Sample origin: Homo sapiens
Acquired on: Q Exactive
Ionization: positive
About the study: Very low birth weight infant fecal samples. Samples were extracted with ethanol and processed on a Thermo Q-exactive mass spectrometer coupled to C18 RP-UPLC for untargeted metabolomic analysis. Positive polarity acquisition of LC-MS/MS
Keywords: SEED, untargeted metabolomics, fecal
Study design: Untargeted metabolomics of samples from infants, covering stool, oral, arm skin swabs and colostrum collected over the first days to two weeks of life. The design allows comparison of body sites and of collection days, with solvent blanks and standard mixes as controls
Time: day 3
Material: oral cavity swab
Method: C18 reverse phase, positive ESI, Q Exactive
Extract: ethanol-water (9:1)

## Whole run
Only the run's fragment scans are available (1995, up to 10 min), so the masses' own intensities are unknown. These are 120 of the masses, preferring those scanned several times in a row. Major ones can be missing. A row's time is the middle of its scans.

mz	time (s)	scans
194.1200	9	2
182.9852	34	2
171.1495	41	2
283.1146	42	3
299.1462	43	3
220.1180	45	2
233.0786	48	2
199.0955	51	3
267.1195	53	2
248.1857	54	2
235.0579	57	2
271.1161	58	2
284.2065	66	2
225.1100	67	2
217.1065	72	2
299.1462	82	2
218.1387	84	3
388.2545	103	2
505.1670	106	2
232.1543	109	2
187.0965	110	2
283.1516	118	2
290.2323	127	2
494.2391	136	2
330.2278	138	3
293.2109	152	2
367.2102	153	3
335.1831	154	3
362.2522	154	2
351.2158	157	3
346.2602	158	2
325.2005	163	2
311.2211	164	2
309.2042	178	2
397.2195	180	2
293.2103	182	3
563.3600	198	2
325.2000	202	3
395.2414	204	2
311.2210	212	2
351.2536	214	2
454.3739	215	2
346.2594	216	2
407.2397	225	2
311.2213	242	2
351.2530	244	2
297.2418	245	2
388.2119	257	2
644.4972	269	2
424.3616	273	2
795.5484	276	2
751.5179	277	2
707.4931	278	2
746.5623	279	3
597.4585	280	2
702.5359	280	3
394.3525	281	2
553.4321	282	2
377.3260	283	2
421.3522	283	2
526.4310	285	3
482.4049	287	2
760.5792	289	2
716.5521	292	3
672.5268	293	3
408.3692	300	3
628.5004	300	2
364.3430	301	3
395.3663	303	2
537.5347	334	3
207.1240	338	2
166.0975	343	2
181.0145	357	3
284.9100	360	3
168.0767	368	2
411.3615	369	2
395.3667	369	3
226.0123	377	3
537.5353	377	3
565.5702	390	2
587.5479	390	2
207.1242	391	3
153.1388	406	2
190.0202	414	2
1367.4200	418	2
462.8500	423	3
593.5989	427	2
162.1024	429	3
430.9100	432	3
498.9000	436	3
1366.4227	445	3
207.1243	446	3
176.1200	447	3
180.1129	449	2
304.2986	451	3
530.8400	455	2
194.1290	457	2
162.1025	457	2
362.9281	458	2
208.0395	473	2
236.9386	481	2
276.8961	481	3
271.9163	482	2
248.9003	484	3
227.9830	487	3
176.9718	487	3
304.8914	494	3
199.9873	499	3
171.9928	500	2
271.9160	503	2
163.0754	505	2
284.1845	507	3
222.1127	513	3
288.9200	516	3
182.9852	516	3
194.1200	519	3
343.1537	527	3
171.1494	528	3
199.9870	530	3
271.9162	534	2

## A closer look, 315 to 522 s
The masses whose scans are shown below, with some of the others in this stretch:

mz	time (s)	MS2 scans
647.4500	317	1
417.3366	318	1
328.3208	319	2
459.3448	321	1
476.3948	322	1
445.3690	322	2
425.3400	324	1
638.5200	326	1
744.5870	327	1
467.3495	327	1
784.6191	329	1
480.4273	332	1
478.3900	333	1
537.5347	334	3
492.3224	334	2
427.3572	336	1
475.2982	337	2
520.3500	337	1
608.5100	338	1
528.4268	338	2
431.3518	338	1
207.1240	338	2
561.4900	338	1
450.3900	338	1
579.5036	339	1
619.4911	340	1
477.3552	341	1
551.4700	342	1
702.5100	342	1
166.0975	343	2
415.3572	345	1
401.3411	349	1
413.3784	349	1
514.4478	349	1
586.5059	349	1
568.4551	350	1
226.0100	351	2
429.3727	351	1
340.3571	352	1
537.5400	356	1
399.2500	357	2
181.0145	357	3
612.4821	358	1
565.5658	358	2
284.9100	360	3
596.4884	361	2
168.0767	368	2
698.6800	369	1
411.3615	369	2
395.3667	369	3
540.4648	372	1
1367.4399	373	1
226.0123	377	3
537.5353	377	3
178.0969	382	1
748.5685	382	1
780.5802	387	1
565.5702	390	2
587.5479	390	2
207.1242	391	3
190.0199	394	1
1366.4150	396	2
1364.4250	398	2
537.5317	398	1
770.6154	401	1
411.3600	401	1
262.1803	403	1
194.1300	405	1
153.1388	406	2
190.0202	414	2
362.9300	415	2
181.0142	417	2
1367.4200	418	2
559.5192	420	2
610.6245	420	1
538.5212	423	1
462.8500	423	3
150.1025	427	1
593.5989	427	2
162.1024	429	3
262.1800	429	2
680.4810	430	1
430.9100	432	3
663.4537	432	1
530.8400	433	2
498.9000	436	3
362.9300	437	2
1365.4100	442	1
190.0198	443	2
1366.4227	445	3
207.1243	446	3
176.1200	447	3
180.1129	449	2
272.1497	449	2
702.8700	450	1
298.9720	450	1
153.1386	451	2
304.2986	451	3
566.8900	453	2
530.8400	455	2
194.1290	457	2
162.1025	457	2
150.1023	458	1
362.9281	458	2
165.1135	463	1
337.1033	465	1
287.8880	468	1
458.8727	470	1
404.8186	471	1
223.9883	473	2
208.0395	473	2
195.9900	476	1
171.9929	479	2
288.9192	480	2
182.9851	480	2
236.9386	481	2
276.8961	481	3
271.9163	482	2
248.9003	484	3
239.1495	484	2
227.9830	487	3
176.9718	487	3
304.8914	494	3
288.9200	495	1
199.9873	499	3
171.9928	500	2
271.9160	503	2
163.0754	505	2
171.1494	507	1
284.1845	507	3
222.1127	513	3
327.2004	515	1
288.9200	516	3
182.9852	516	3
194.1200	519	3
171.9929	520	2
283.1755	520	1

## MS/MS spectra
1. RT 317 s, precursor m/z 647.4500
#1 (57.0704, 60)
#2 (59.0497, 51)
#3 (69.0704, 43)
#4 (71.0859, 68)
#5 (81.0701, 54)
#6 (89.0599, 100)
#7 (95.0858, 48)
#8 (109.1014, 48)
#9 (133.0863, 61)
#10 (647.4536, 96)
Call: Fragments with one fitting formula: 109.1014 C8H13+, 95.0858 C7H11+, 89.0599 C4H9O2+, 81.0701 C6H9+, 71.0859 C5H11+, 69.0704 C5H9+, 59.0497 C3H7O+, 57.0704 C4H9+. Commonly read as 89.0599 (polyethylene glycol unit), though other structures fit. Ranked ion formulas (unconfirmed): C38H63O8+, score 0.36; C36H64NaO8+, score 0.19.

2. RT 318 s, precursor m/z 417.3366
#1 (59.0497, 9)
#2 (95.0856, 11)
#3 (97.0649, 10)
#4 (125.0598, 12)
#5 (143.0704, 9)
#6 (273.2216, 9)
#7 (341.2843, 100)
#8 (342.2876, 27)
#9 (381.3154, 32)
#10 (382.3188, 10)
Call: The ion is C27H45O3+.
Annotated peaks:
- 59.0497 = C3H7O+
- 95.0856 = C7H11+
- 97.0649 = C6H9O+
- 125.0598 = C7H9O2+
- 143.0704 = C7H11O3+
- 273.2216 = C19H29O+
- 341.2843 = C24H37O+ loss of C3H8O2
- 381.3154 = C27H41O+ loss of 2 H2O

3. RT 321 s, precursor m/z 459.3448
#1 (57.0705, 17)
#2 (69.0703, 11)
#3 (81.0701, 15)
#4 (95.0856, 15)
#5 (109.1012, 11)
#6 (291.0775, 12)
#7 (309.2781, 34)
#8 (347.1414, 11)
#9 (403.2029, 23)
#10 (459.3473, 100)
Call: Fragments with one fitting formula: 109.1012 C8H13+, 95.0856 C7H11+, 81.0701 C6H9+, 69.0703 C5H9+, 57.0705 C4H9+.

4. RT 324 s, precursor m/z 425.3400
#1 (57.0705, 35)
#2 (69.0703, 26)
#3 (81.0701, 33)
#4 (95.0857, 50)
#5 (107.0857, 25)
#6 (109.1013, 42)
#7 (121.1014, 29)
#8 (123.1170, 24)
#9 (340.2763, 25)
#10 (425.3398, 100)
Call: The ion is C29H45O2+.
Annotated peaks:
- 57.0705 = C4H9+
- 69.0703 = C5H9+
- 81.0701 = C6H9+
- 95.0857 = C7H11+
- 107.0857 = C8H11+
- 109.1013 = C8H13+
- 121.1014 = C9H13+
- 123.1170 = C9H15+
- 340.2763 = C24H36O+•
- 425.3398 = precursor

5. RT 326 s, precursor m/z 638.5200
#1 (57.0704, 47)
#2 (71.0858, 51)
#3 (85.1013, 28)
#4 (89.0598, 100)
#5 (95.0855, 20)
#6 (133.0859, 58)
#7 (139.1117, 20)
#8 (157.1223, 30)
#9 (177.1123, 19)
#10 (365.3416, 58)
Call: Likely formula C34H68O9 ([M+NH4]+, ion C34H72NO9+).
Annotated peaks:
- 57.0704 = C4H9+
- 71.0858 = C5H11+
- 85.1013 = C6H13+
- 95.0855 = C7H11+
- 139.1117 = C9H15O+
- 157.1223 = C9H17O2+
Possible structures for C34H68O9 [M+NH4]+ (probability):
- 11% CCCCCCCCC=CCCCCCCCCOCCOCCOCCOCCOCCOCCOCCOCCO
- 6% CCCCCCCCC=CCCCCCCCCC(O)COCCOCCOCCOCCOCCOCCOCCO
- 83% not listed

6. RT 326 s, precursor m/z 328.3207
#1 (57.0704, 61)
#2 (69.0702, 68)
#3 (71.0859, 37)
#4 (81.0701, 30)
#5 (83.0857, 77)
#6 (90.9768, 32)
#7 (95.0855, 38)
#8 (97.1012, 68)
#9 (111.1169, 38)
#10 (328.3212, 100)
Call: The ion is C20H42NO2+. Class: Fatty Acyls.
Annotated peaks:
- 57.0704 = C4H9+
- 69.0702 = C5H9+
- 71.0859 = C5H11+
- 81.0701 = C6H9+
- 83.0857 = C6H11+
- 95.0855 = C7H11+
- 97.1012 = C7H13+
- 111.1169 = C8H15+
- 328.3212 = precursor

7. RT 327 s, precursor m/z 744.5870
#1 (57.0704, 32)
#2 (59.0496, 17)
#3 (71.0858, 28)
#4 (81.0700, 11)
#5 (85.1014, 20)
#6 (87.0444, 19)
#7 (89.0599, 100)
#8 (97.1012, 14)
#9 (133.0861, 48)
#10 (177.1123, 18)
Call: Likely formula C38H78O12 ([M+NH4]+, ion C38H82NO12+).
Annotated peaks:
- 57.0704 = C4H9+
- 59.0496 = C3H7O+
- 71.0858 = C5H11+
- 81.0700 = C6H9+
- 85.1014 = C6H13+
- 87.0444 = C4H7O2+
- 89.0599 = C4H9O2+
- 97.1012 = C7H13+
- 133.0861 = C6H13O3+
- 177.1123 = C8H17O4+
Possible structures for C38H78O12 [M+NH4]+ (probability):
- 44% CCCCCCCCCCCCCCCCOCCOCCOCCOCCOCCOCCOCCOCCOCCOCCOCCO
- 56% not listed

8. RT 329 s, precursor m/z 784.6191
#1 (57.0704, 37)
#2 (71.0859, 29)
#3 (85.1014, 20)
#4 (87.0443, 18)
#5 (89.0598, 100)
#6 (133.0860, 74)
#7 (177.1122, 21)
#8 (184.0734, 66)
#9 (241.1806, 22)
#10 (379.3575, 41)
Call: Formula only (level 4): ion C45H87NO7P+; adduct uncertain.
Annotated peaks:
- 57.0704 = C4H9+
- 71.0859 = C5H11+
- 85.1014 = C6H13+
- 87.0443 = C4H7O2+
- 184.0734 = C5H15NO4P+
- 241.1806 = C14H25O3+
- 379.3575 = C25H47O2+

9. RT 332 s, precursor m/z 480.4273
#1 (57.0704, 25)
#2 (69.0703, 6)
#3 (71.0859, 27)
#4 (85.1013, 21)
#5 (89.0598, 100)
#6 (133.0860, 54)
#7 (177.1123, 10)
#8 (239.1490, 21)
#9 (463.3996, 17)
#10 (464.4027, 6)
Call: Likely formula C26H54O6 ([M+NH4]+, ion C26H58NO6+).
Annotated peaks:
- 57.0704 = C4H9+
- 69.0703 = C5H9+
- 71.0859 = C5H11+
- 85.1013 = C6H13+
- 239.1490 = C10H23O6+
- 463.3996 = C26H55O6+ loss of NH3
Possible structures for C26H54O6 [M+NH4]+ (probability):
- 48% 2-[2-[2-[2-(2-hexadecoxyethoxy)ethoxy]ethoxy]ethoxy]ethanol, CCCCCCCCCCCCCCCCOCCOCCOCCOCCOCCO
- 52% not listed

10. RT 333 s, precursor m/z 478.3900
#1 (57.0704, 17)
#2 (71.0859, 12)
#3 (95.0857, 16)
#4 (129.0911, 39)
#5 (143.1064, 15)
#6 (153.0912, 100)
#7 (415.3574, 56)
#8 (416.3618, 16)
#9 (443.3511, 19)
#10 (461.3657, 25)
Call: Best ion formula, uncertain: C29H52NO4+.
Annotated peaks:
- 57.0704 = C4H9+
- 71.0859 = C5H11+
- 95.0857 = C7H11+
- 129.0911 = C7H13O2+
- 143.1064 = C8H15O2+
- 153.0912 = C9H13O2+
- 415.3574 = C28H47O2+ loss of CH5NO2
- 443.3511 = C29H47O3+ loss of H2O + NH3
- 461.3657 = C29H49O4+ loss of NH3

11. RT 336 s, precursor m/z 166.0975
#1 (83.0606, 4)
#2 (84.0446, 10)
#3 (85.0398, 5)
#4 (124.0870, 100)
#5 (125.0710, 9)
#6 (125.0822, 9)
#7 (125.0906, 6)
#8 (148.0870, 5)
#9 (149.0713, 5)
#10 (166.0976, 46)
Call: The ion is C8H12N3O+.
Annotated peaks:
- 83.0606 = C4H7N2+ loss of C4H5NO
- 84.0446 = C4H6NO+ loss of C4H6N2
- 85.0398 = C3H5N2O+ loss of C5H7N
- 124.0870 = C6H10N3+ loss of C2H2O
- 125.0710 = C6H9N2O+ loss of C2H3N
- 148.0870 = C8H10N3+ loss of H2O
- 149.0713 = C8H9N2O+ loss of NH3
- 166.0976 = precursor

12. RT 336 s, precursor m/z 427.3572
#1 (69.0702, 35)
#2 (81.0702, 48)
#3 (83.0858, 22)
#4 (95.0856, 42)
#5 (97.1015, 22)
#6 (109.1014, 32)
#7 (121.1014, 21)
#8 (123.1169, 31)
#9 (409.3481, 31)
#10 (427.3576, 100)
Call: The ion is C29H47O2+.
Annotated peaks:
- 69.0702 = C5H9+
- 81.0702 = C6H9+
- 83.0858 = C6H11+
- 95.0856 = C7H11+
- 97.1015 = C7H13+
- 109.1014 = C8H13+
- 121.1014 = C9H13+
- 123.1169 = C9H15+
- 409.3481 = C29H45O+ loss of H2O
- 427.3576 = precursor
Possible structures for C29H46O2 [M+H]+ (probability):
- 7% CCC(CCC(C)C1CCC2(C)C1CCC1C2CC(=O)C2=CC(=O)CCC21C)C(C)C
- 6% CCC(CCC(C)C1CCC2C3=CC(=O)C4CC(=O)CCC4(C)C3CCC21C)C(C)C (in silico)
- 87% not listed

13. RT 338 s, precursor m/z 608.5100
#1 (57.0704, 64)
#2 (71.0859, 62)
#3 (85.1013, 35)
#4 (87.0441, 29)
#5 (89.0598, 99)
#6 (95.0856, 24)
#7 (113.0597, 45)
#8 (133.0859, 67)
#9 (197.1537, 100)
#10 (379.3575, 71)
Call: Fragments with one fitting formula: 95.0856 C7H11+, 89.0598 C4H9O2+, 87.0441 C4H7O2+, 85.1013 C6H13+, 71.0859 C5H11+, 57.0704 C4H9+. Commonly read as 89.0598 (polyethylene glycol unit), though other structures fit. Ranked ion formulas (unconfirmed): C33H70NO8+, score 0.40.

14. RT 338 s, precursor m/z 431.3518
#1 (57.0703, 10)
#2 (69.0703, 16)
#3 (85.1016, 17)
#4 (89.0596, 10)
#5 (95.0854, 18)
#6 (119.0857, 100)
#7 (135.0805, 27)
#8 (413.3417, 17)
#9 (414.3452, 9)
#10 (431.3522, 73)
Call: The ion is C28H47O3+.
Annotated peaks:
- 57.0703 = C4H9+
- 69.0703 = C5H9+
- 85.1016 = C6H13+
- 95.0854 = C7H11+
- 119.0857 = C9H11+
- 135.0805 = C9H11O+
- 413.3417 = C28H45O2+ loss of H2O
- 431.3522 = precursor

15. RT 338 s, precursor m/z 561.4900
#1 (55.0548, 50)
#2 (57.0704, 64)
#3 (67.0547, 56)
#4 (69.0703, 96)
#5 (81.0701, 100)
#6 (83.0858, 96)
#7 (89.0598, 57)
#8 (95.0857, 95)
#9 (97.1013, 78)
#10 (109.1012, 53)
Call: The ion is C36H65O4+.
Annotated peaks:
- 55.0548 = C4H7+
- 57.0704 = C4H9+
- 67.0547 = C5H7+
- 69.0703 = C5H9+
- 81.0701 = C6H9+
- 83.0858 = C6H11+
- 95.0857 = C7H11+
- 97.1013 = C7H13+
- 109.1012 = C8H13+

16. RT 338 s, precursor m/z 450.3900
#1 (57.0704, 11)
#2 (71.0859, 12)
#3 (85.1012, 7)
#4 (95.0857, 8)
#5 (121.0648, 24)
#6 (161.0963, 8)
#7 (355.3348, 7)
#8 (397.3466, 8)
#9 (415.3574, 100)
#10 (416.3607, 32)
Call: Best ion formula, uncertain: C28H52NO3+. A better scan would help confirm this.
Annotated peaks:
- 57.0704 = C4H9+
- 71.0859 = C5H11+
- 85.1012 = C6H13+
- 95.0857 = C7H11+
- 121.0648 = C8H9O+
- 161.0963 = C11H13O+
- 355.3348 = C26H43+
- 397.3466 = C28H45O+ loss of 2 H2O + NH3
- 415.3574 = C28H47O2+ loss of H2O + NH3

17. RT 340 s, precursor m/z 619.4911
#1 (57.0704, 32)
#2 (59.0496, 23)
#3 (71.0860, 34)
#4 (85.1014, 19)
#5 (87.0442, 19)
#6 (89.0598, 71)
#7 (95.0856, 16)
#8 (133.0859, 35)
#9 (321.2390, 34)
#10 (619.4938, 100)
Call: Likely formula C36H68O6 ([M+Na]+, ion C36H68NaO6+).
Annotated peaks:
- 57.0704 = C4H9+
- 59.0496 = C3H7O+
- 71.0860 = C5H11+
- 85.1014 = C6H13+
- 87.0442 = C4H7O2+
- 95.0856 = C7H11+
- 321.2390 = C18H34NaO3+
- 619.4938 = precursor

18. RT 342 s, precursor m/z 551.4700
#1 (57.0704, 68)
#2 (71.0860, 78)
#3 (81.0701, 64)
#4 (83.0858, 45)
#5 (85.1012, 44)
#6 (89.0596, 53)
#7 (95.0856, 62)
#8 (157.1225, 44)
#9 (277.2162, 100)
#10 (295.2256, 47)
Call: Fragments with one fitting formula: 95.0856 C7H11+, 89.0596 C4H9O2+, 85.1012 C6H13+, 83.0858 C6H11+, 81.0701 C6H9+, 71.0860 C5H11+, 57.0704 C4H9+. Commonly read as 89.0596 (polyethylene glycol unit), though other structures fit.

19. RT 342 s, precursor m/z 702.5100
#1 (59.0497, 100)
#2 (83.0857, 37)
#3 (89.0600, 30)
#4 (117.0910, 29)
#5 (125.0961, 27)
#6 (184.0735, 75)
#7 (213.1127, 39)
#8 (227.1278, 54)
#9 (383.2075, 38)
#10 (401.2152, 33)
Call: Fragments are those of a phosphatidylcholine. Mass fits PC 30:2, C38H72NO8P, as [M+H]+.
Annotated peaks:
- 59.0497 = C3H7O+
- 83.0857 = C6H11+
- 117.0910 = C6H13O2+
- 125.0961 = C8H13O+
- 184.0735 = C5H15NO4P+
- 213.1127 = C11H17O4+
- 227.1278 = C12H19O4+

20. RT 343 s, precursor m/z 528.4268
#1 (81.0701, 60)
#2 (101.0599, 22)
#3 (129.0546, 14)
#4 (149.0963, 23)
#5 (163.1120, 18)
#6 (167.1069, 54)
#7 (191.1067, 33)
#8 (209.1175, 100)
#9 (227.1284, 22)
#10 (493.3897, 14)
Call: Likely formula C30H54O6 ([M+NH4]+, ion C30H58NO6+).
Annotated peaks:
- 81.0701 = C6H9+
- 101.0599 = C5H9O2+
- 129.0546 = C6H9O3+
- 149.0963 = C10H13O+
- 163.1120 = C11H15O+
- 167.1069 = C10H15O2+
- 191.1067 = C12H15O2+
- 209.1175 = C12H17O3+
- 227.1284 = C12H19O4+
- 493.3897 = C30H53O5+ loss of H2O + NH3

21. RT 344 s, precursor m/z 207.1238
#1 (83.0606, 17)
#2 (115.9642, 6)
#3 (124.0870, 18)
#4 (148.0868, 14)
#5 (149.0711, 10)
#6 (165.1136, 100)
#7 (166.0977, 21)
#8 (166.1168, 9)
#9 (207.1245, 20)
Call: Likely formula C10H14N4O ([M+H]+, ion C10H15N4O+).
Annotated peaks:
- 83.0606 = C4H7N2+
- 124.0870 = C6H10N3+ loss of C4H5NO
- 148.0868 = C8H10N3+ loss of C2H5NO
- 149.0711 = C8H9N2O+ loss of C2H6N2
- 165.1136 = C8H13N4+ loss of C2H2O
- 166.0977 = C8H12N3O+ loss of C2H3N
- 207.1245 = precursor

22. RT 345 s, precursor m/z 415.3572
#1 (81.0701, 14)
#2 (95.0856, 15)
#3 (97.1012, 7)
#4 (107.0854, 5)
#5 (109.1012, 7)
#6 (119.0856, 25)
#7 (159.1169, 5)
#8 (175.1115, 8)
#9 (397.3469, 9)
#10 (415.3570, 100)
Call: Likely formula C28H46O2 ([M+H]+, ion C28H47O2+). Class: Steroids and steroid derivatives.
Annotated peaks:
- 81.0701 = C6H9+
- 95.0856 = C7H11+
- 97.1012 = C7H13+
- 107.0854 = C8H11+
- 109.1012 = C8H13+
- 119.0856 = C9H11+
- 159.1169 = C12H15+
- 175.1115 = C12H15O+
- 397.3469 = C28H45O+ loss of H2O
- 415.3570 = precursor
Possible structures for C28H46O2 [M+H]+ (probability):
- 12% 7-Ketocampesterol, CC(C)C(C)CCC(C)C1CCC2C3C(=O)C=C4CC(O)CCC4(C)C3CCC12C
- 10% CC(C)C(C)CCC(C)C1CCC2C3C(C=O)=C4CC(O)CCC4(C)C3CCC12C
- 4% 5a-Campestan-3,6-dion, CC(C)C(C)CCC(C)C1CCC2C3CC(=O)C4CC(=O)CCC4(C)C3CCC12C
- 4% CCC(CCCC1CCC2C3C(=O)C=C4CC(O)CCC4(C)C3CCC12C)C(C)C
- 3% CC(CCCC(C)(C)C)C1CCC2C3C(=O)C=C4CC(O)CCC4(C)C3CCC12C
- 67% not listed

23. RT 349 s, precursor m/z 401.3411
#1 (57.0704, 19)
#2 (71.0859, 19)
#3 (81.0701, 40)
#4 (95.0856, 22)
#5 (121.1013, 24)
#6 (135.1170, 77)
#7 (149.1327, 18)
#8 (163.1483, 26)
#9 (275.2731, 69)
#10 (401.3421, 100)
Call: The ion is C27H45O2+.
Annotated peaks:
- 57.0704 = C4H9+
- 71.0859 = C5H11+
- 81.0701 = C6H9+
- 95.0856 = C7H11+
- 121.1013 = C9H13+
- 135.1170 = C10H15+
- 149.1327 = C11H17+
- 163.1483 = C12H19+
- 275.2731 = C20H35+
- 401.3421 = precursor

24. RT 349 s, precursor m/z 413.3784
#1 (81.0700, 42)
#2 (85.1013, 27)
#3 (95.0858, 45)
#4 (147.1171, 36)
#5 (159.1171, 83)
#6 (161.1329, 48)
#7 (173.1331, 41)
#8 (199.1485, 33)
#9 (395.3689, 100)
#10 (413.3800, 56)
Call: The ion is C29H49O+.
Annotated peaks:
- 81.0700 = C6H9+
- 85.1013 = C6H13+
- 95.0858 = C7H11+
- 147.1171 = C11H15+
- 159.1171 = C12H15+
- 161.1329 = C12H17+
- 173.1331 = C13H17+
- 199.1485 = C15H19+
- 395.3689 = C29H47+ loss of H2O
- 413.3800 = precursor

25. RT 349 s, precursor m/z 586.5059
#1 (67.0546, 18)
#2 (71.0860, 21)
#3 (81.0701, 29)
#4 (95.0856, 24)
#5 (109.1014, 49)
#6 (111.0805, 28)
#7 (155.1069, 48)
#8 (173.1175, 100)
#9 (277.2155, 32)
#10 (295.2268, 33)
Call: Best ion formula, uncertain: C34H68NO6+. The call may need more than this one scan.
Annotated peaks:
- 67.0546 = C5H7+
- 71.0860 = C5H11+
- 81.0701 = C6H9+
- 95.0856 = C7H11+
- 109.1014 = C8H13+
- 111.0805 = C7H11O+
- 155.1069 = C9H15O2+
- 173.1175 = C9H17O3+
- 277.2155 = C18H29O2+
- 295.2268 = C18H31O3+

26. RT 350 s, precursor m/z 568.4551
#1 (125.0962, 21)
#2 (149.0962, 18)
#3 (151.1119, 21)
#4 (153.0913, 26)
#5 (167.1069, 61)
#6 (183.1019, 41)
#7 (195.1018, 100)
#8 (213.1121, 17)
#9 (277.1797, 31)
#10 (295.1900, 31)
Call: Likely formula C33H58O6 ([M+NH4]+, ion C33H62NO6+).
Annotated peaks:
- 125.0962 = C8H13O+
- 149.0962 = C10H13O+
- 151.1119 = C10H15O+
- 153.0913 = C9H13O2+
- 167.1069 = C10H15O2+
- 183.1019 = C10H15O3+
- 195.1018 = C11H15O3+
- 213.1121 = C11H17O4+
- 277.1797 = C17H25O3+
- 295.1900 = C17H27O4+

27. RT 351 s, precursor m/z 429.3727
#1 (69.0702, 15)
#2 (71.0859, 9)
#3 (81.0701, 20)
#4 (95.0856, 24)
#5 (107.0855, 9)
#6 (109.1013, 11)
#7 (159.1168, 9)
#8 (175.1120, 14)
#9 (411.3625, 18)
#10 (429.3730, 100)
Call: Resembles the [M+H-H2O]+ spectrum of cholestan-6-oxo-3,5-diol (LMST01010126) (CC(C)CCCC(C)C1CCC2C3CC(=O)C4(O)CC(O)CCC4(C)C3CCC12C, m/z 401.3414); the precursor differs by +C2H4. Ion formula C29H49O2+. The scaffold is a hypothesis.
Annotated peaks:
- 69.0702 = C5H9+
- 71.0859 = C5H11+
- 81.0701 = C6H9+
- 95.0856 = C7H11+
- 107.0855 = C8H11+
- 109.1013 = C8H13+
- 159.1168 = C12H15+
- 175.1120 = C12H15O+
- 411.3625 = C29H47O+ loss of H2O
- 429.3730 = precursor

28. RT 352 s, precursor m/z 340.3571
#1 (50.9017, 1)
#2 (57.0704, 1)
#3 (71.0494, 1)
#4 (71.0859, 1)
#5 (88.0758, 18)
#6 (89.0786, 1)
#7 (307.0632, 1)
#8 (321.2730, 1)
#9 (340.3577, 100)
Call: Likely formula C22H45NO ([M+H]+, ion C22H46NO+).
Annotated peaks:
- 57.0704 = C4H9+
- 71.0494 = C4H7O+
- 71.0859 = C5H11+
- 88.0758 = C4H10NO+
- 340.3577 = precursor
Possible structures for C22H45NO [M+H]+ (probability):
- 47% N-octadecylbutanamide, CCCCCCCCCCCCCCCCCCNC(=O)CCC
- 4% 2-methyl-N-octadecylpropanamide, CCCCCCCCCCCCCCCCCCNC(=O)C(C)C
- 49% not listed

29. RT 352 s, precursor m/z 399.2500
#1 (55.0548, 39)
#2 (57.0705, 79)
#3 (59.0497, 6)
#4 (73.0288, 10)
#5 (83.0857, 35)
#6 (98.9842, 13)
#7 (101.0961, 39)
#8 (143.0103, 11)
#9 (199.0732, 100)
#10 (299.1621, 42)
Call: Best structure, with high confidence: Tri(butoxyethyl)phosphate, CCCCOCCOP(=O)(OCCOCCCC)OCCOCCCC (C18H39O7P, [M+H]+).
Annotated peaks:
- 55.0548 = C4H7+
- 57.0705 = C4H9+ from *CCCC
- 59.0497 = C3H7O+
- 73.0288 = C3H5O2+
- 83.0857 = C6H11+
- 98.9842 = H4O4P+
- 101.0961 = C6H13O+ from *CCOCCCC
- 143.0103 = C2H8O5P+
- 199.0732 = C6H16O5P+
- 299.1621 = C12H28O6P+ from *OP(=O)(OCCOCCCC)OCCOCCCC
Possible structures for C18H39O7P [M+H]+ (probability):
- 96% Tri(butoxyethyl)phosphate, CCCCOCCOP(=O)(OCCOCCCC)OCCOCCCC
- 4% not listed

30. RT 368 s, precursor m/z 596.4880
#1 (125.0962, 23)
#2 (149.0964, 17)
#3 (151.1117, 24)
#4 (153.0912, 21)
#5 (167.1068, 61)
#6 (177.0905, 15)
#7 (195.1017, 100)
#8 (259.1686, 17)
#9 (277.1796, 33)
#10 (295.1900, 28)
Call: Likely formula C35H62O6 ([M+NH4]+, ion C35H66NO6+).
Annotated peaks:
- 125.0962 = C8H13O+
- 149.0964 = C10H13O+
- 151.1117 = C10H15O+
- 153.0912 = C9H13O2+
- 167.1068 = C10H15O2+
- 177.0905 = C11H13O2+
- 195.1017 = C11H15O3+
- 259.1686 = C17H23O2+
- 277.1796 = C17H25O3+
- 295.1900 = C17H27O4+

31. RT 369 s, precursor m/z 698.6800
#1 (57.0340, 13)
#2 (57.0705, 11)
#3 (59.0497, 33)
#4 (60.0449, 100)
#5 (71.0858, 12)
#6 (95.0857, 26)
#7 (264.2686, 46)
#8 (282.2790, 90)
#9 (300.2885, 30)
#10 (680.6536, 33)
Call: Level 4: C47H88NO2+.
Annotated peaks:
- 57.0340 = C3H5O+
- 57.0705 = C4H9+
- 59.0497 = C3H7O+
- 71.0858 = C5H11+
- 95.0857 = C7H11+
- 264.2686 = C18H34N+
- 282.2790 = C18H36NO+
- 300.2885 = C18H38NO2+

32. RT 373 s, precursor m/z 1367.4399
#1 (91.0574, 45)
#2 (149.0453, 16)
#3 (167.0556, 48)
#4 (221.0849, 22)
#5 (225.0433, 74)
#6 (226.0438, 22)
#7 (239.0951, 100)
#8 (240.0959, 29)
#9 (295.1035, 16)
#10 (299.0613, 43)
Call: Reads as siloxane background ion.

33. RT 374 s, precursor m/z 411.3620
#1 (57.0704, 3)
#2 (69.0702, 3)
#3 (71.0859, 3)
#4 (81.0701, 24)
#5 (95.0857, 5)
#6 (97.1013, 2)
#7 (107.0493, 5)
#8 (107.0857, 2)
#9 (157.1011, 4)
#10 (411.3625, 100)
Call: The ion is C29H47O+.
Annotated peaks:
- 57.0704 = C4H9+
- 69.0702 = C5H9+
- 71.0859 = C5H11+
- 81.0701 = C6H9+
- 95.0857 = C7H11+
- 97.1013 = C7H13+
- 107.0493 = C7H7O+
- 107.0857 = C8H11+
- 157.1011 = C12H13+
- 411.3625 = precursor

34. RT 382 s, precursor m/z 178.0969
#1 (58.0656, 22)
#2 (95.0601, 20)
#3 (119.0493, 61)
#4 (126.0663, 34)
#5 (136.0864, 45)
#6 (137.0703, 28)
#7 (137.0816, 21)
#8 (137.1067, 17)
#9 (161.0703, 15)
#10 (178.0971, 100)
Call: The ion is C9H12N3O+.
Annotated peaks:
- 58.0656 = C3H8N+
- 95.0601 = C5H7N2+ loss of C4H5NO
- 119.0493 = C8H7O+ loss of CH5N3
- 126.0663 = C5H8N3O+ loss of C4H4
- 136.0864 = C7H10N3+ loss of C2H2O
- 137.0703 = C7H9N2O+ loss of C2H3N
- 161.0703 = C9H9N2O+ loss of NH3
- 178.0971 = precursor

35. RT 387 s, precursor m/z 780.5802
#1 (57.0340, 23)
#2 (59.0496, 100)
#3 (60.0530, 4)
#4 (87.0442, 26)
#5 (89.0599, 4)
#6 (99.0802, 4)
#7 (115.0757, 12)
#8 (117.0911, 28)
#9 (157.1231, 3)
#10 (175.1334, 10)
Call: Fragments with one fitting formula: 87.0442 C4H7O2+, 59.0496 C3H7O+, 57.0340 C3H5O+.

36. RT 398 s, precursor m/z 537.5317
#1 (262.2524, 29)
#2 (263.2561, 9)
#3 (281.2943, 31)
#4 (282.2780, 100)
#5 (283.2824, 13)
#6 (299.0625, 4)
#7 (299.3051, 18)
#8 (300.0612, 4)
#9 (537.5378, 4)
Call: Likely formula C34H68N2O2 ([M+H]+, ion C34H69N2O2+).
Annotated peaks:
- 262.2524 = C18H32N+
- 281.2943 = C18H37N2+
- 282.2780 = C18H36NO+
- 299.3051 = C18H39N2O+
- 537.5378 = precursor
Possible structures for C34H68N2O2 [M+H]+ (probability):
- 45% N-[2-(hexadecanoylamino)ethyl]hexadecanamide, CCCCCCCCCCCCCCCC(=O)NCCNC(=O)CCCCCCCCCCCCCCC
- 4% 2-hexyl-N-[2-(2-hexyldecanoylamino)ethyl]decanamide, CCCCCCCCC(CCCCCC)C(=O)NCCNC(=O)C(CCCCCC)CCCCCCCC
- 51% not listed

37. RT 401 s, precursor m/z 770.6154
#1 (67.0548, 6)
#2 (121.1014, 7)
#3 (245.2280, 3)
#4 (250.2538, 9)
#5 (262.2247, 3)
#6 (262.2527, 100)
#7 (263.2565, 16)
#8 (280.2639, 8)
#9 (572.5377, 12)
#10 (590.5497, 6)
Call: Lipid HexCer 38:2;O3 (C44H83NO9, [M+H]+); chains and positions are not fixed.
Annotated peaks:
- 67.0548 = C5H7+
- 121.1014 = C9H13+
- 250.2538 = C17H32N+
- 262.2527 = C18H32N+
- 280.2639 = C18H34NO+
- 590.5497 = C38H72NO3+

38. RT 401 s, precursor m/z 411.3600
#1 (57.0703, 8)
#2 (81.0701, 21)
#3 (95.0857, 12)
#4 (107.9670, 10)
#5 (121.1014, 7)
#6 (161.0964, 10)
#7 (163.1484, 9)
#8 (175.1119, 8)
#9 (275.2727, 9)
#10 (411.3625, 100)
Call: Likely formula C29H46O ([M+H]+, ion C29H47O+).
Annotated peaks:
- 57.0703 = C4H9+
- 81.0701 = C6H9+
- 95.0857 = C7H11+
- 121.1014 = C9H13+
- 161.0964 = C11H13O+
- 163.1484 = C12H19+
- 175.1119 = C12H15O+
- 275.2727 = C20H35+
- 411.3625 = precursor
Possible structures for C29H46O [M+H]+ (probability):
- 39% Stigmasta-3,5-dien-7-one, CCC(CCC(C)C1CCC2C3C(=O)C=C4C=CCCC4(C)C3CCC12C)C(C)C
- 7% CCC(CCC(C)C1CCC2C3CC=C4CC(=O)C=CC4(C)C3CCC12C)C(C)C
- 4% CCC(CCC(C)C1CCC2C3CC(=O)C4=CC=CCC4(C)C3CCC12C)C(C)C
- 50% not listed

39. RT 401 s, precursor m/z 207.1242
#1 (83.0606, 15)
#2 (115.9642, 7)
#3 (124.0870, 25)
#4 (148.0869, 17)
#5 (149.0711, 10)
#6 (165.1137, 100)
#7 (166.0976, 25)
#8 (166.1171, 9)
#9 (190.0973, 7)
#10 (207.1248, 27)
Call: Likely formula C10H14N4O ([M+H]+, ion C10H15N4O+).
Annotated peaks:
- 83.0606 = C4H7N2+
- 124.0870 = C6H10N3+ loss of C4H5NO
- 148.0869 = C8H10N3+ loss of C2H5NO
- 149.0711 = C8H9N2O+ loss of C2H6N2
- 165.1137 = C8H13N4+ loss of C2H2O
- 166.0976 = C8H12N3O+ loss of C2H3N
- 190.0973 = C10H12N3O+ loss of NH3
- 207.1248 = precursor

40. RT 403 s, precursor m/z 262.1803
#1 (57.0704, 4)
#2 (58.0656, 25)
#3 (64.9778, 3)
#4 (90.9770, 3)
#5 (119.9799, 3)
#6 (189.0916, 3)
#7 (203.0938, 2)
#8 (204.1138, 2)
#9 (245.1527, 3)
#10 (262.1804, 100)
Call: The ion is C16H24NO2+.
Annotated peaks:
- 57.0704 = C4H9+
- 58.0656 = C3H8N+
- 189.0916 = C12H13O2+ loss of C4H11N
- 245.1527 = C16H21O2+ loss of NH3
- 262.1804 = precursor

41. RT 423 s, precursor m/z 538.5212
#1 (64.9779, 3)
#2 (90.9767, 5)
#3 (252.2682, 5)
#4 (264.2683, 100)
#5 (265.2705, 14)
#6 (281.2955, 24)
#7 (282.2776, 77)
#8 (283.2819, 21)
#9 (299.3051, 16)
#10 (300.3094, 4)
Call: [M+H]+ of Cer 18:1;O2/16:0, C34H67NO3 (rule-based lipid annotation).
Annotated peaks:
- 252.2682 = C17H34N+
- 264.2683 = C18H34N+
- 282.2776 = C18H36NO+

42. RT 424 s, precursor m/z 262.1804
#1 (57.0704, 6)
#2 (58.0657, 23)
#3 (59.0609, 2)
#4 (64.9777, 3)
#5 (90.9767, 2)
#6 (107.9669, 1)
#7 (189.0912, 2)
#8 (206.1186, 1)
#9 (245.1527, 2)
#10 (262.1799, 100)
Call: The ion is C16H24NO2+.
Annotated peaks:
- 57.0704 = C4H9+
- 58.0657 = C3H8N+
- 189.0912 = C12H13O2+ loss of C4H11N
- 206.1186 = C12H16NO2+ loss of C4H8
- 245.1527 = C16H21O2+ loss of NH3
- 262.1799 = precursor

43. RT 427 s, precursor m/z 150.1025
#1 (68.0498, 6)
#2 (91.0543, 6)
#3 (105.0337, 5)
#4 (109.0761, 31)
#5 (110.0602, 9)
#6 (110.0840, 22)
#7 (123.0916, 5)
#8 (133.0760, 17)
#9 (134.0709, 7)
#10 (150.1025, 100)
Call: The ion is C8H12N3+.
Annotated peaks:
- 68.0498 = C4H6N+ loss of C4H6N2
- 91.0543 = C7H7+ loss of CH5N3
- 109.0761 = C6H9N2+ loss of C2H3N
- 123.0916 = C7H11N2+ loss of HCN
- 133.0760 = C8H9N2+ loss of NH3
- 134.0709 = C7H8N3+ loss of CH4
- 150.1025 = precursor

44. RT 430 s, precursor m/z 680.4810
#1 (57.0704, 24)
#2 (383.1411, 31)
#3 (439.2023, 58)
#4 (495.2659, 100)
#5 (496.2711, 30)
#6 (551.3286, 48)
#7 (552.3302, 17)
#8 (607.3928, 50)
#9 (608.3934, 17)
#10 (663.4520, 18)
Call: [M+NH4]+ of C42H63O4P, probably Tris(2,4-di-tert-butylphenyl)phosphate, CC(C)(C)c1ccc(OP(=O)(Oc2ccc(C(C)(C)C)cc2C(C)(C)C)Oc2ccc(C(C)(C)C)cc2C(C)(C)C)c(C(C)(C)C)c1.
Annotated peaks:
- 57.0704 = C4H9+ from *C(C)(C)C
- 383.1411 = C22H24O4P+
- 439.2023 = C26H32O4P+
- 495.2659 = C30H40O4P+
- 551.3286 = C34H48O4P+
- 607.3928 = C38H56O4P+ loss of C4H11N
- 663.4520 = C42H64O4P+ loss of NH3
Possible structures for C42H63O4P [M+NH4]+ (probability):
- 86% Tris(2,4-di-tert-butylphenyl)phosphate, CC(C)(C)c1ccc(OP(=O)(Oc2ccc(C(C)(C)C)cc2C(C)(C)C)Oc2ccc(C(C)(C)C)cc2C(C)(C)C)c(C(C)(C)C)c1
- 14% not listed

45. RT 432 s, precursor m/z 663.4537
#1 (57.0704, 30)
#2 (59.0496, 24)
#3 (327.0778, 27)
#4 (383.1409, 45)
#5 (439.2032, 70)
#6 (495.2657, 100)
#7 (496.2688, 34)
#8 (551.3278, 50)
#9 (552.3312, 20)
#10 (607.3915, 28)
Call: Appears at about the same time as scan 44, and together they fit one molecule, C42H63O4P, as [M+NH4]+ there and [M+H]+ here. Tentative: Tris(2,4-di-tert-butylphenyl)phosphate (C42H63O4P, [M+H]+), CC(C)(C)c1ccc(OP(=O)(Oc2ccc(C(C)(C)C)cc2C(C)(C)C)Oc2ccc(C(C)(C)C)cc2C(C)(C)C)c(C(C)(C)C)c1, or a close isomer.
Annotated peaks:
- 327.0778 = C18H16O4P+
- 383.1409 = C22H24O4P+
- 439.2032 = C26H32O4P+
- 495.2657 = C30H40O4P+
- 551.3278 = C34H48O4P+
- 607.3915 = C38H56O4P+ loss of C4H8

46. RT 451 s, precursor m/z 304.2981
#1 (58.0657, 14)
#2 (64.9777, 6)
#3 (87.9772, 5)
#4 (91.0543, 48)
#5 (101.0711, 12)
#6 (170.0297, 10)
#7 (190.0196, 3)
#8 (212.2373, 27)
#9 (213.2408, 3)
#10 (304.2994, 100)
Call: Benzododecinium, CCCCCCCCCCCC[N+](C)(C)Cc1ccccc1 or a close isomer (C21H38N, [M]+). Class: Benzene and substituted derivatives.
Annotated peaks:
- 58.0657 = C3H8N+
- 91.0543 = C7H7+
- 212.2373 = C14H30N+ loss of C7H8
- 304.2994 = precursor

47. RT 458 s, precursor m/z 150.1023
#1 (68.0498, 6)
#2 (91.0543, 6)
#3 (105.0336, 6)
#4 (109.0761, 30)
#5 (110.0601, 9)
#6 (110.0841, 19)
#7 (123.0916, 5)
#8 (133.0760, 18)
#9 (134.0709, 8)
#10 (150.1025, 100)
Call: The ion is C8H12N3+.
Annotated peaks:
- 68.0498 = C4H6N+ loss of C4H6N2
- 91.0543 = C7H7+ loss of CH5N3
- 109.0761 = C6H9N2+ loss of C2H3N
- 123.0916 = C7H11N2+ loss of HCN
- 133.0760 = C8H9N2+ loss of NH3
- 134.0709 = C7H8N3+ loss of CH4
- 150.1025 = precursor

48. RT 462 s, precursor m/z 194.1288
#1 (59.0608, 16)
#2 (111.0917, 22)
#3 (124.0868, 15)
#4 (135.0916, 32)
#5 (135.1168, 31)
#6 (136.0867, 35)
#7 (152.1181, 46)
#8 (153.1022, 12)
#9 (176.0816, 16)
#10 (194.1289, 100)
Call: Likely formula C10H15N3O ([M+H]+, ion C10H16N3O+).
Annotated peaks:
- 59.0608 = C2H7N2+
- 111.0917 = C6H11N2+ loss of C4H5NO
- 124.0868 = C6H10N3+ loss of C4H6O
- 135.0916 = C8H11N2+ loss of C2H5NO
- 136.0867 = C7H10N3+ loss of C3H6O
- 152.1181 = C8H14N3+ loss of C2H2O
- 153.1022 = C8H13N2O+ loss of C2H3N
- 194.1289 = precursor

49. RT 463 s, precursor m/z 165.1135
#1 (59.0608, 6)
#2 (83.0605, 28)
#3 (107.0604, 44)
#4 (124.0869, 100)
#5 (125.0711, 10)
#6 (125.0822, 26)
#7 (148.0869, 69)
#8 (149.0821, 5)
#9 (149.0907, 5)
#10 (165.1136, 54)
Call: The ion is C8H13N4+.
Annotated peaks:
- 59.0608 = C2H7N2+
- 83.0605 = C4H7N2+ loss of C4H6N2
- 107.0604 = C6H7N2+ loss of C2H6N2
- 124.0869 = C6H10N3+ loss of C2H3N
- 125.0822 = C5H9N4+ loss of C3H4
- 148.0869 = C8H10N3+ loss of NH3
- 149.0821 = C7H9N4+ loss of CH4
- 165.1136 = precursor

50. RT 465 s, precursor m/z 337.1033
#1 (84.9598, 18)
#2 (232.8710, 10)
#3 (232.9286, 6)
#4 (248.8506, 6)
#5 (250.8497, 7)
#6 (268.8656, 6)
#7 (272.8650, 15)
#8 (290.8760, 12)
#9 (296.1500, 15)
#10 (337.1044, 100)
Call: Best ion formula, uncertain: C18H18NaO5+. Another ion of the same compound would help confirm this.

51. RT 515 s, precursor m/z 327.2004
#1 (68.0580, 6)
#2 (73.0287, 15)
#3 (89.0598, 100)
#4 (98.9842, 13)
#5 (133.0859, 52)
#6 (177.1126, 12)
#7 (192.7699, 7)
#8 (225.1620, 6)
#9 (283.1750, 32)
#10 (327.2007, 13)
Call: heptaethylene glycol, OCCOCCOCCOCCOCCOCCOCCO or a close isomer (C14H30O8, [M+H]+). Class: Organooxygen compounds.
Annotated peaks:
- 73.0287 = C3H5O2+
- 89.0598 = C4H9O2+
- 133.0859 = C6H13O3+
- 177.1126 = C8H17O4+
- 283.1750 = C12H27O7+ loss of C2H4O
- 327.2007 = precursor
Possible structures for C14H30O8 [M+H]+ (probability):
- 49% heptaethylene glycol, OCCOCCOCCOCCOCCOCCOCCO
- 51% not listed

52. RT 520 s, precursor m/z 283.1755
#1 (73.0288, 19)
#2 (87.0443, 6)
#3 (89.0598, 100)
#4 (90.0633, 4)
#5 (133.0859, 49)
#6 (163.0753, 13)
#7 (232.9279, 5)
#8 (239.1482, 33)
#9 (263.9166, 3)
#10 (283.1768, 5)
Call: Likely Hexaethylene glycol, OCCOCCOCCOCCOCCOCCO or a close isomer (C12H26O7, [M+H]+).
Annotated peaks:
- 73.0288 = C3H5O2+
- 87.0443 = C4H7O2+
- 89.0598 = C4H9O2+
- 133.0859 = C6H13O3+
- 239.1482 = C10H23O6+ loss of C2H4O
- 283.1768 = precursor
Possible structures for C12H26O7 [M+H]+ (probability):
- 44% Hexaethylene glycol, OCCOCCOCCOCCOCCOCCO
- 56% not listed

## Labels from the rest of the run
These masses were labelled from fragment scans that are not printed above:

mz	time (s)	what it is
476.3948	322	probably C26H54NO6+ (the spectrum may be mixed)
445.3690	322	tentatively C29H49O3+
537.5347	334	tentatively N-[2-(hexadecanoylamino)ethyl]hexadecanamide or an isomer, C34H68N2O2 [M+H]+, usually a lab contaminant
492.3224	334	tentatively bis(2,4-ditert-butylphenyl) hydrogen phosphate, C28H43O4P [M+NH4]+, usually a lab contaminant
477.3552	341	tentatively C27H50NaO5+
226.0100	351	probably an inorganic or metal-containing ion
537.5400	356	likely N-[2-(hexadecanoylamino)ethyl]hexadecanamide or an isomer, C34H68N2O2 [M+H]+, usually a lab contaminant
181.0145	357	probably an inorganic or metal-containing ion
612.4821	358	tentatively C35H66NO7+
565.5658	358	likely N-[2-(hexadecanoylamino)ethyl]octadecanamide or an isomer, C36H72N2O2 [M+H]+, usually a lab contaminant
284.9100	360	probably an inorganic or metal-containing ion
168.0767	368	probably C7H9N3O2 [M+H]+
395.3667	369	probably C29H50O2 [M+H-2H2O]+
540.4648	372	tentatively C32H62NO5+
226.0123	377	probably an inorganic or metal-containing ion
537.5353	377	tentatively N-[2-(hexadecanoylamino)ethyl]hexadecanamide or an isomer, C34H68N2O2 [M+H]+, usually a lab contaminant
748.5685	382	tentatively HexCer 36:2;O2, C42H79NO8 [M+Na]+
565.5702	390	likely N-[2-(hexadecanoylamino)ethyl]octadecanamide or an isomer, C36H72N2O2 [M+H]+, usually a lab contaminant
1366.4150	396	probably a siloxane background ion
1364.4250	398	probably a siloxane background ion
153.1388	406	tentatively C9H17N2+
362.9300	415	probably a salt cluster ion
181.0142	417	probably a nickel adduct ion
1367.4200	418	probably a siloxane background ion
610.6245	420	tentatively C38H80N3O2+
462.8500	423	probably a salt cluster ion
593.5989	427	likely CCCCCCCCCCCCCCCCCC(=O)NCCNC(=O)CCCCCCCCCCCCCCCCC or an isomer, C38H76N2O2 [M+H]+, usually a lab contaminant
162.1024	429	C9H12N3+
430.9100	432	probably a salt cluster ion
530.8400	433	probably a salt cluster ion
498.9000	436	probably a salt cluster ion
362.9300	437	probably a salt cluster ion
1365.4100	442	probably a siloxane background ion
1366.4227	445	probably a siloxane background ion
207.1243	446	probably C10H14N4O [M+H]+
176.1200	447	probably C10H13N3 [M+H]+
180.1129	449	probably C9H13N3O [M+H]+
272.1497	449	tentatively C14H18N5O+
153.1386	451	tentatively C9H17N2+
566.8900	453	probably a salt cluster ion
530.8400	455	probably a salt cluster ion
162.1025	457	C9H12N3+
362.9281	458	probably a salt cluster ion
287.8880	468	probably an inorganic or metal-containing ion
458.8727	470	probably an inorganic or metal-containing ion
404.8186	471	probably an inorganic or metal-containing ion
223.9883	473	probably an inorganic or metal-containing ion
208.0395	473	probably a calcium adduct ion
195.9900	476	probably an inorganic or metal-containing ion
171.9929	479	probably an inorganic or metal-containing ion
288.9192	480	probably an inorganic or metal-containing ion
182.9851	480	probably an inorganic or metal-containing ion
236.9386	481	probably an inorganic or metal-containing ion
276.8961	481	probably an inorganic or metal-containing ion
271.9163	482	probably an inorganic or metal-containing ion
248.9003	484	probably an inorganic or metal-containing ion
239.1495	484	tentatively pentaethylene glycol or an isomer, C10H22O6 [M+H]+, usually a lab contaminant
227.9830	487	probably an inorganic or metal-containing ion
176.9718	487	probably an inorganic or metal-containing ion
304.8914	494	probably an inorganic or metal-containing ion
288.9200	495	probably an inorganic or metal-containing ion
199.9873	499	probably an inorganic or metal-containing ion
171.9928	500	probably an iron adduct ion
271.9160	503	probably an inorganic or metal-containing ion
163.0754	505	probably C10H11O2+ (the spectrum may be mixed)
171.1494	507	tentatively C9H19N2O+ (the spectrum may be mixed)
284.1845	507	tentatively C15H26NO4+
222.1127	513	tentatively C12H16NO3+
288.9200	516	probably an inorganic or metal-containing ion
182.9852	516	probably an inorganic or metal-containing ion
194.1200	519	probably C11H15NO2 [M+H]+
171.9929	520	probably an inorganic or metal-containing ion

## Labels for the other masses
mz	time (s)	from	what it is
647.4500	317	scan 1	unknown
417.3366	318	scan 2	C27H45O3+
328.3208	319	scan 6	C20H42NO2+
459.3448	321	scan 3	unknown
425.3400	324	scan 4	C29H45O2+
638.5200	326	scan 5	probably C34H68O9 [M+NH4]+
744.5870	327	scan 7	probably C38H78O12 [M+NH4]+
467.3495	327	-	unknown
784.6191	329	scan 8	C45H87NO7P+
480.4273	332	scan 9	probably C26H54O6 [M+NH4]+
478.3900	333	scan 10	tentatively C29H52NO4+
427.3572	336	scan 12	C29H47O2+
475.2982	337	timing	probably [M+H]+ of the molecule that gives 492.3224 (C28H43O4P), usually a lab contaminant
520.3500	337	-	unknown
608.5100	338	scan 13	unknown
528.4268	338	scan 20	probably C30H54O6 [M+NH4]+
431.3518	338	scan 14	C28H47O3+
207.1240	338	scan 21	probably C10H14N4O [M+H]+
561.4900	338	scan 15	C36H65O4+
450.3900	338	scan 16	tentatively C28H52NO3+
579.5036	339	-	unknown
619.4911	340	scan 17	probably C36H68O6 [M+Na]+
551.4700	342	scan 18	unknown
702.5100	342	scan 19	PC 30:2, C38H72NO8P [M+H]+
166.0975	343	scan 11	C8H12N3O+
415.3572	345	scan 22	probably C28H46O2 [M+H]+
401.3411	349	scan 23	C27H45O2+
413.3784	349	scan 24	C29H49O+
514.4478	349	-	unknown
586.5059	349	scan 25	tentatively C34H68NO6+
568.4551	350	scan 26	probably C33H58O6 [M+NH4]+
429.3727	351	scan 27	C29H49O2+
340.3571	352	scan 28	probably C22H45NO [M+H]+
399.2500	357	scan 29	Tri(butoxyethyl)phosphate, C18H39O7P [M+H]+, usually a lab contaminant
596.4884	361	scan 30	probably C35H62O6 [M+NH4]+
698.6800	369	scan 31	C47H88NO2+
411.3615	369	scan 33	C29H47O+
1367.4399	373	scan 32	probably a siloxane background ion
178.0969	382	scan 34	C9H12N3O+
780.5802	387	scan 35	unknown
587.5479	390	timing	probably [M+Na]+ of the molecule that gives 565.5702 (likely N-[2-(hexadecanoylamino)ethyl]octadecanamide or an isomer), usually a lab contaminant
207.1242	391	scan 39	probably C10H14N4O [M+H]+
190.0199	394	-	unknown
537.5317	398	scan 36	probably C34H68N2O2 [M+H]+
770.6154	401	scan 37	HexCer 38:2;O3, C44H83NO9 [M+H]+
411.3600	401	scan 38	probably C29H46O [M+H]+
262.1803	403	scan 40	C16H24NO2+
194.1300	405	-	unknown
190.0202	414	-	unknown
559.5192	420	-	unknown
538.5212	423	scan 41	Cer 18:1;O2/16:0, C34H67NO3 [M+H]+
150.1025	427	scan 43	C8H12N3+
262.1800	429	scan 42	C16H24NO2+
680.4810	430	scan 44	likely Tris(2,4-di-tert-butylphenyl)phosphate, C42H63O4P [M+NH4]+, usually a lab contaminant
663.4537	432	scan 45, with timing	probably [M+H]+ of the molecule that gives 680.4810 (likely Tris(2,4-di-tert-butylphenyl)phosphate), usually a lab contaminant
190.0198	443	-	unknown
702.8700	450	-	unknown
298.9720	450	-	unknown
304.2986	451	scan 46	Benzododecinium or an isomer, C21H38N [M]+, usually a lab contaminant
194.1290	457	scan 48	probably C10H15N3O [M+H]+
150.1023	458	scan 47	C8H12N3+
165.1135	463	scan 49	C8H13N4+
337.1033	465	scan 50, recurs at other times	tentatively C18H18NaO5+ (perhaps background, or a peak's tail)
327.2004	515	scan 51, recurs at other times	heptaethylene glycol or an isomer, C14H30O8 [M+H]+, usually a lab contaminant (perhaps background, or a peak's tail)
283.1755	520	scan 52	likely Hexaethylene glycol or an isomer, C12H26O7 [M+H]+, usually a lab contaminant

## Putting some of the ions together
- At 334 s, 2 masses probably come from one molecule, tentatively bis(2,4-ditert-butylphenyl) hydrogen phosphate (C28H43O4P), usually a lab contaminant: 492.3224 [M+NH4]+ and 475.2982 [M+H]+.
- At 390 s, 2 masses probably come from one molecule, likely N-[2-(hexadecanoylamino)ethyl]octadecanamide or an isomer (C36H72N2O2), usually a lab contaminant: 565.5702 [M+H]+ and 587.5479 [M+Na]+.
- At 430 s, 2 masses probably come from one molecule, likely Tris(2,4-di-tert-butylphenyl)phosphate (C42H63O4P), usually a lab contaminant: 680.4810 [M+NH4]+ and 663.4537 [M+H]+.